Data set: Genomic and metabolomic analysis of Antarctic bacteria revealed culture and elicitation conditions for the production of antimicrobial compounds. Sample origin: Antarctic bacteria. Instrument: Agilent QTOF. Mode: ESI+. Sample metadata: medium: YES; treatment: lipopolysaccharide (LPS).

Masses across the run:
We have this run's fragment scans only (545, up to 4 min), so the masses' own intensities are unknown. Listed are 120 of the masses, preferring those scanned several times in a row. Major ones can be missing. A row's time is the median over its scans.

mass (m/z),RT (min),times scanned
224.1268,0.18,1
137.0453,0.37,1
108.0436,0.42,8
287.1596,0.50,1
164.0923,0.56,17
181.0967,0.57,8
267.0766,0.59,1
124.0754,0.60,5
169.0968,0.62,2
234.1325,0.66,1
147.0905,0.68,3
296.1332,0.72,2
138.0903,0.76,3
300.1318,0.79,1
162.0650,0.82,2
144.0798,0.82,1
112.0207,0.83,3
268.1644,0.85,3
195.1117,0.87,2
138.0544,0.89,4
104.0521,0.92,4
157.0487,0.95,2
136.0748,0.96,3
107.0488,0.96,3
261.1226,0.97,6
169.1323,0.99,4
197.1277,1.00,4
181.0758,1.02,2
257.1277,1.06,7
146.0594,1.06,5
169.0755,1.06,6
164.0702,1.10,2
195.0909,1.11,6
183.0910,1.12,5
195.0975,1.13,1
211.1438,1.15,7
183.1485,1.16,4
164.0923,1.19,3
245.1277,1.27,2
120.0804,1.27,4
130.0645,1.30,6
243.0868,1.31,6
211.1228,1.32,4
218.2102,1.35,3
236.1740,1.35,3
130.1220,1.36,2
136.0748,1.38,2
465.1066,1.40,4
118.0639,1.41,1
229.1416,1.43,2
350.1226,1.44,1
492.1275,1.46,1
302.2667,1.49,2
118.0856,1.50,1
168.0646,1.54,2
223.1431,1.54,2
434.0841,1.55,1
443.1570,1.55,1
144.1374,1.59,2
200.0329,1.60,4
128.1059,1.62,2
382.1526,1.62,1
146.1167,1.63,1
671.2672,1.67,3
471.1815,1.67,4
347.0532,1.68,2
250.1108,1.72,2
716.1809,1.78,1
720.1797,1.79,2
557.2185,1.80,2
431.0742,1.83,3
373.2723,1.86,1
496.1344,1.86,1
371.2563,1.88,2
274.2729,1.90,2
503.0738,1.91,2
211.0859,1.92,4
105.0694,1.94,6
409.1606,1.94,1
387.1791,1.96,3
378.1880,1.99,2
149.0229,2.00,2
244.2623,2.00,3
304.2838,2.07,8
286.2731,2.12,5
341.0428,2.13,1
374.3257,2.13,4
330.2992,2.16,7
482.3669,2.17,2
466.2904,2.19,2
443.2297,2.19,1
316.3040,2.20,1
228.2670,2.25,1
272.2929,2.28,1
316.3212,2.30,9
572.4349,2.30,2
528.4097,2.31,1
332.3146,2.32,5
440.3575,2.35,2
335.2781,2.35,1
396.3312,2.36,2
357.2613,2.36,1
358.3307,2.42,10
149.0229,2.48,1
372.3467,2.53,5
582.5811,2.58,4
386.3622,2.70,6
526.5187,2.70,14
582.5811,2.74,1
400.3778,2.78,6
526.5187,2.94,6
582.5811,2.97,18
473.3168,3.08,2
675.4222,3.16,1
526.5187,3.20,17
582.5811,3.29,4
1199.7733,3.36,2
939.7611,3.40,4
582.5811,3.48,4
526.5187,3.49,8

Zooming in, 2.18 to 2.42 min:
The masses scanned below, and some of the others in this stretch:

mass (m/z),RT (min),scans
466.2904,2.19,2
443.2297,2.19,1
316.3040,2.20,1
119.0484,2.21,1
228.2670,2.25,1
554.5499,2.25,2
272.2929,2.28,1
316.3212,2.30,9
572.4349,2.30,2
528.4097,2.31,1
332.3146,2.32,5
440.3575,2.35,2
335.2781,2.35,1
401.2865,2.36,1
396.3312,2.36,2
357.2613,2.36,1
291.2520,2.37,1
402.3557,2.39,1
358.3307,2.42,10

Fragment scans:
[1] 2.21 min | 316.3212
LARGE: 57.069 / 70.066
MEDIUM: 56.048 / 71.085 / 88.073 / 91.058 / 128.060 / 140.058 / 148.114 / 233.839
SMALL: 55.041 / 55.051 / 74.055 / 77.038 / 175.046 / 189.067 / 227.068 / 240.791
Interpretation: Tentative composition C19H42NO2+. (p = 0.87).
Peak assignments:
  56.048 = C3H6N+
  57.069 = C4H9+
  70.066 = C4H8N+
  71.085 = C5H11+

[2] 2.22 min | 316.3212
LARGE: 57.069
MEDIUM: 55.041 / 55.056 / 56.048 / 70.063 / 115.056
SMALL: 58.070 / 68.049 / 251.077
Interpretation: Composition C19H42NO2+; not identified further. A better scan would help confirm this. (p = 0.98).
Peak assignments:
  57.069 = C4H9+
  68.049 = C4H6N+

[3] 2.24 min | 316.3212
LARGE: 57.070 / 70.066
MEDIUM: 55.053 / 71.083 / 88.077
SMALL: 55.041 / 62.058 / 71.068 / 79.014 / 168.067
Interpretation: [M+H]+ of C19H41NO2; a weak lead is 2-[2-hydroxyethyl(pentadecyl)amino]ethanol, CCCCCCCCCCCCCCCN(CCO)CCO or something close to it. (p = 0.54). Likely class: Organonitrogen compounds.
Peak assignments:
  55.053 = C4H7+
  57.070 = C4H9+
  70.066 = C4H8N+
  88.077 = C4H10NO+

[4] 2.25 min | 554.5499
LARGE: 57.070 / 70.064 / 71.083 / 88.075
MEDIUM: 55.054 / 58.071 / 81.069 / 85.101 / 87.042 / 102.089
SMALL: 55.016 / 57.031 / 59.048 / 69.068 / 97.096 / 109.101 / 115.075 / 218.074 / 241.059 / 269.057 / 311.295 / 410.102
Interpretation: Tentative composition C35H72NO3+. (p = 0.88).
Peak assignments:
  55.054 = C4H7+
  57.070 = C4H9+
  59.048 = C3H7O+
  81.069 = C6H9+
  85.101 = C6H13+
  109.101 = C8H13+
  115.075 = C6H11O2+
  311.295 = C20H39O2+

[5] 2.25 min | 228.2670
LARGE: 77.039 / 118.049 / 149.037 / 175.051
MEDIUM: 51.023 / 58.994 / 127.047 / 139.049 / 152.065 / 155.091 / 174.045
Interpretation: Tentative composition C15H34N+. A better scan would help confirm this. Some main peaks are unassigned, so the spectrum may be mixed.

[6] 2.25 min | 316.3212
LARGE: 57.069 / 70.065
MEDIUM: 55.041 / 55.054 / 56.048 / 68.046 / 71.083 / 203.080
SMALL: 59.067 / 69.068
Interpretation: [M+H]+ of C19H41NO2; a weak lead is 2-[2-hydroxyethyl(pentadecyl)amino]ethanol, CCCCCCCCCCCCCCCN(CCO)CCO or something close to it. (p = 0.55). Likely class: Organonitrogen compounds.
Peak assignments:
  55.054 = C4H7+
  56.048 = C3H6N+
  57.069 = C4H9+
  69.068 = C5H9+
  70.065 = C4H8N+

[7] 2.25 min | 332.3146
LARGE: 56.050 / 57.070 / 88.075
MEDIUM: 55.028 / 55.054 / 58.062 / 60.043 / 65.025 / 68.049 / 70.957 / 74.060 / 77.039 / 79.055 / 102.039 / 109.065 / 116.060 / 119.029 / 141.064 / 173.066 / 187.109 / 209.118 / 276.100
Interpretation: Tentative composition C19H42NO3+. (p = 0.60).
Peak assignments:
  55.054 = C4H7+
  56.050 = C3H6N+
  57.070 = C4H9+
  60.043 = C2H6NO+
  68.049 = C4H6N+
  74.060 = C3H8NO+
  77.039 = C6H5+
  79.055 = C6H7+
  88.075 = C4H10NO+
  109.065 = C7H9O+

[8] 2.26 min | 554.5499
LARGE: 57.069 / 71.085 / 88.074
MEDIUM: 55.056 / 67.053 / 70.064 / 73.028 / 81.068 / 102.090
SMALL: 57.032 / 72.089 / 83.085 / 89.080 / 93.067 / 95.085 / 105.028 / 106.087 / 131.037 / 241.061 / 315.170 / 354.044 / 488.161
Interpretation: Tentative composition C35H72NO3+. (p = 0.88).
Peak assignments:
  57.069 = C4H9+
  67.053 = C5H7+
  71.085 = C5H11+
  73.028 = C3H5O2+
  83.085 = C6H11+
  95.085 = C7H11+

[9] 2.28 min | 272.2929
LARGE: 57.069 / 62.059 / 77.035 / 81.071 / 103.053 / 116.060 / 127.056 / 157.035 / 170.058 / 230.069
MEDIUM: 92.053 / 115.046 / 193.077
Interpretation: Tentative composition C17H38NO+. A better scan would help confirm this. Some main peaks are unassigned, so the spectrum may be mixed.

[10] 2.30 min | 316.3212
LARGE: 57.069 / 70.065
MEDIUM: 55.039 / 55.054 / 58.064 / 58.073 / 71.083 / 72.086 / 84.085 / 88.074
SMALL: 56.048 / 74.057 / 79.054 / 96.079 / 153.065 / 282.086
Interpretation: [M+H]+ of C19H41NO2; a weak lead is 2-[2-hydroxyethyl(pentadecyl)amino]ethanol, CCCCCCCCCCCCCCCN(CCO)CCO or something close to it. (p = 0.54). Likely class: Organonitrogen compounds.
Peak assignments:
  55.054 = C4H7+
  57.069 = C4H9+
  58.064 = C3H8N+
  70.065 = C4H8N+
  79.054 = C6H7+
  88.074 = C4H10NO+
  96.079 = C6H10N+

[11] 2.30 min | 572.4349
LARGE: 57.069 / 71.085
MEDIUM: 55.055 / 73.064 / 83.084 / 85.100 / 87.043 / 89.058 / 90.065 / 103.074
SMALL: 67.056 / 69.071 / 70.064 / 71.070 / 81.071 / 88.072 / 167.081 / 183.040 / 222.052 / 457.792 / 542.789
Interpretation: [M+NH4]+ of C28H58O10; a weak lead is CCCCCCCCCCOCCOCCOCCOCCOCCOCCOCCOCCOCCO or something close to it. (p = 0.55). Likely class: Organooxygen compounds.
Peak assignments:
  55.055 = C4H7+
  57.069 = C4H9+
  69.071 = C5H9+
  71.085 = C5H11+
  73.064 = C4H9O+
  83.084 = C6H11+
  85.100 = C6H13+
  87.043 = C4H7O2+
  89.058 = C4H9O2+
  103.074 = C5H11O2+

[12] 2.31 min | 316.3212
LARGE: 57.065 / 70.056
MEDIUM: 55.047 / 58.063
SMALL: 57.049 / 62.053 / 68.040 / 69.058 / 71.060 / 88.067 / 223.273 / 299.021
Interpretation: Composition C19H42NO2+; not identified further. A better scan would help confirm this. Some main peaks are unassigned, so the spectrum may be mixed.

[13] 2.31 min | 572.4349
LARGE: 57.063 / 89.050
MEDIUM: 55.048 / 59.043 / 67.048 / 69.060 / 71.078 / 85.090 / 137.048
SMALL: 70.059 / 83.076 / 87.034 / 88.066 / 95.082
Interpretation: Composition C28H62NO10+; not identified further. A better scan would help confirm this. Some main peaks are unassigned, so the spectrum may be mixed.

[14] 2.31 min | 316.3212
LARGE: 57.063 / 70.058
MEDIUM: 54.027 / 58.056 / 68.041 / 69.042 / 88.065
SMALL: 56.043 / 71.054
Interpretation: Tentative composition C19H42NO2+. A better scan would help confirm this. Some main peaks are unassigned, so the spectrum may be mixed.

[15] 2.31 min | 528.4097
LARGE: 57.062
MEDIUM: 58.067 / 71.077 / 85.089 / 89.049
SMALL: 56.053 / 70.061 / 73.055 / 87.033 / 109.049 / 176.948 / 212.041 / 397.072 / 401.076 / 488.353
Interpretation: Tentative composition C26H58NO9+. A better scan would help confirm this. Some main peaks are unassigned, so the spectrum may be mixed.

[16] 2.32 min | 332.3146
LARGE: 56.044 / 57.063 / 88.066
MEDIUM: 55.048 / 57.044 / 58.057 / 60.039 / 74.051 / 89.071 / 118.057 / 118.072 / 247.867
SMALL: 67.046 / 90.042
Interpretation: Composition C19H42NO3+; not identified further. A better scan would help confirm this. Some main peaks are unassigned, so the spectrum may be mixed.

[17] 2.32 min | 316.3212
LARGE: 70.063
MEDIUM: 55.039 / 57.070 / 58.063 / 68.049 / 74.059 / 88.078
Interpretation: Composition C19H42NO2+; not identified further. A better scan would help confirm this. Some main peaks are unassigned, so the spectrum may be mixed.

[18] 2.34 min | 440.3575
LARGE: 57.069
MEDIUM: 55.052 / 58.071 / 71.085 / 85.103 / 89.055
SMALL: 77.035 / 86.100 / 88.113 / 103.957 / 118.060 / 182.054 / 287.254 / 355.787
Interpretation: [M+NH4]+ of C22H46O7; a weak lead is CCCCCCCCCCOCCOCCOCCOCCOCCOCCO or something close to it. A better scan would help confirm this. (p = 0.65).
Peak assignments:
  57.069 = C4H9+
  71.085 = C5H11+

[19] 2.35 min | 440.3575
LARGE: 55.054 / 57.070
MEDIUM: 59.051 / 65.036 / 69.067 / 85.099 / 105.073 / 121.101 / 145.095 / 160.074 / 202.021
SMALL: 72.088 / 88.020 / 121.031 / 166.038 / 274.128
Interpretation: [M+NH4]+ of C22H46O7; a weak lead is CCCCCCCCCCOCCOCCOCCOCCOCCOCCO or something close to it. A better scan would help confirm this. (p = 0.65).
Peak assignments:
  55.054 = C4H7+
  57.070 = C4H9+
  121.101 = C9H13+

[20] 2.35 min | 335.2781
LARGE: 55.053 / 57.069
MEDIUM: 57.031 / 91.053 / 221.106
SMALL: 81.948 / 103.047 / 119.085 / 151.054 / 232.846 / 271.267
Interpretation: C18H39O5+; most likely C18H38O5 as [M+H]+. No structure assigned. (p = 0.92). Likely class: Organooxygen compounds. A better scan would help confirm this.
Candidates for C18H38O5 [M+H]+, with the chance of each:
  2-[2-[2-(2-decoxyethoxy)ethoxy]ethoxy]ethanol, CCCCCCCCCCOCCOCCOCCOCCO, p=42%
  2-[2-[2-[2-(3-methylnonoxy)ethoxy]ethoxy]ethoxy]ethanol, CCCCCCC(C)CCOCCOCCOCCOCCO, p=5%
  none of these, p=53%
Peak assignments:
  55.053 = C4H7+
  57.069 = C4H9+
  91.053 = C7H7+
  119.085 = C9H11+

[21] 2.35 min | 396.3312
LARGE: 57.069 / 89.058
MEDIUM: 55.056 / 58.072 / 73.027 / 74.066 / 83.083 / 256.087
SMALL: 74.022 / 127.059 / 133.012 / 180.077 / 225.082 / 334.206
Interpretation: C20H46NO6+; most likely C20H42O6 as [M+NH4]+. No structure assigned. A better scan would help confirm this. (p = 0.71).
Candidates for C20H42O6 [M+NH4]+, with the chance of each:
  2-[2-[2-[2-(2-decoxyethoxy)ethoxy]ethoxy]ethoxy]ethanol, CCCCCCCCCCOCCOCCOCCOCCOCCO, p=27%
  2-[2-[12-[2-(2-hydroxyethoxy)ethoxy]dodecoxy]ethoxy]ethanol, OCCOCCOCCCCCCCCCCCCOCCOCCO, p=6%
  none of these, p=67%
Peak assignments:
  57.069 = C4H9+
  73.027 = C3H5O2+
  89.058 = C4H9O2+

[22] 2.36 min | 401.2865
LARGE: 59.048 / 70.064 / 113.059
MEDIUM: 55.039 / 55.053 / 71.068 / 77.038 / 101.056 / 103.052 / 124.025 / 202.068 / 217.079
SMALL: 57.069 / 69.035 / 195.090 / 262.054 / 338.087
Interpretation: Appears at about the same time as scan 21, and together they fit one molecule, C20H42O6, as [M+NH4]+ there and [M+Na]+ here. From this scan alone: Low-mass fragments fit 70.064 C4H8N+, 69.035 C4H5O+, 59.048 C3H7O+, 55.053 C4H7+.

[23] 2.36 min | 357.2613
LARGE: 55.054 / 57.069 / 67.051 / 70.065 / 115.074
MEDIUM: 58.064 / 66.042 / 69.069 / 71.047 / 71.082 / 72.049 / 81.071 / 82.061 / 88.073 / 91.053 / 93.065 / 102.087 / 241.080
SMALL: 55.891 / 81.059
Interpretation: Elutes with scan 20, and the two masses fit one molecule, C18H38O5, as [M+H]+ there and [M+Na]+ here. Without that clue: Low-mass fragments fit 70.065 C4H8N+, 69.069 C5H9+, 58.064 C3H8N+, 57.069 C4H9+, 55.054 C4H7+.

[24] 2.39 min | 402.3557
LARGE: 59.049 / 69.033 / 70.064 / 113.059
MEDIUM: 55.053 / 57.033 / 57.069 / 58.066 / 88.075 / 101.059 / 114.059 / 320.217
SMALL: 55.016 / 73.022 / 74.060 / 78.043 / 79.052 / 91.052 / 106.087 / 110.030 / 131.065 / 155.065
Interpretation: Tentative composition C23H48NO4+. A better scan would help confirm this. (p = 0.75).
Peak assignments:
  55.016 = C3H3O+
  55.053 = C4H7+
  57.033 = C3H5O+
  57.069 = C4H9+
  59.049 = C3H7O+
  69.033 = C4H5O+
  101.059 = C5H9O2+
  113.059 = C6H9O2+

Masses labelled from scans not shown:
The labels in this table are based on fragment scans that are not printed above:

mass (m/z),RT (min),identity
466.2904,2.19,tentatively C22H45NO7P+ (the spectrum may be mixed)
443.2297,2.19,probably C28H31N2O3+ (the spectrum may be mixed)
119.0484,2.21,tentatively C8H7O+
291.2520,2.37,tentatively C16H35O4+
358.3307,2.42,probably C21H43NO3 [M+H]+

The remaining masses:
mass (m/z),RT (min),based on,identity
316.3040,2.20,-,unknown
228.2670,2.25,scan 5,tentatively C15H34N+ (the spectrum may be mixed)
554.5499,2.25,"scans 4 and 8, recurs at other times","tentatively C35H72NO3+ (perhaps background, or a peak's tail)"
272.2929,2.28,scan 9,tentatively C17H38NO+ (the spectrum may be mixed)
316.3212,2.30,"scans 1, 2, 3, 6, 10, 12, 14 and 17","tentatively 2-[2-hydroxyethyl(pentadecyl)amino]ethanol or an isomer, C19H41NO2 [M+H]+, usually a lab contaminant"
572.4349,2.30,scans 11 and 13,"tentatively CCCCCCCCCCOCCOCCOCCOCCOCCOCCOCCOCCOCCO or an isomer, C28H58O10 [M+NH4]+, usually a lab contaminant"
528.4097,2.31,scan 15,tentatively C26H58NO9+ (the spectrum may be mixed)
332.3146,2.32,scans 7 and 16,tentatively C19H42NO3+
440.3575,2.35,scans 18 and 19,"tentatively CCCCCCCCCCOCCOCCOCCOCCOCCOCCO or an isomer, C22H46O7 [M+NH4]+, usually a lab contaminant"
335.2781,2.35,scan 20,probably C18H38O5 [M+H]+
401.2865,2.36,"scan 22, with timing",probably [M+Na]+ of the molecule that gives 396.3312 (C20H42O6)
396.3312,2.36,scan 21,probably C20H42O6 [M+NH4]+
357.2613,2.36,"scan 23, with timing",probably [M+Na]+ of the molecule that gives 335.2781 (C18H38O5)
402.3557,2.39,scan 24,tentatively C23H48NO4+

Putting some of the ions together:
- At 2.35 min, 2 masses probably come from one molecule, C18H38O5: 335.2781 [M+H]+ and 357.2613 [M+Na]+.
- At 2.36 min, 2 masses probably come from one molecule, C20H42O6: 396.3312 [M+NH4]+ and 401.2865 [M+Na]+.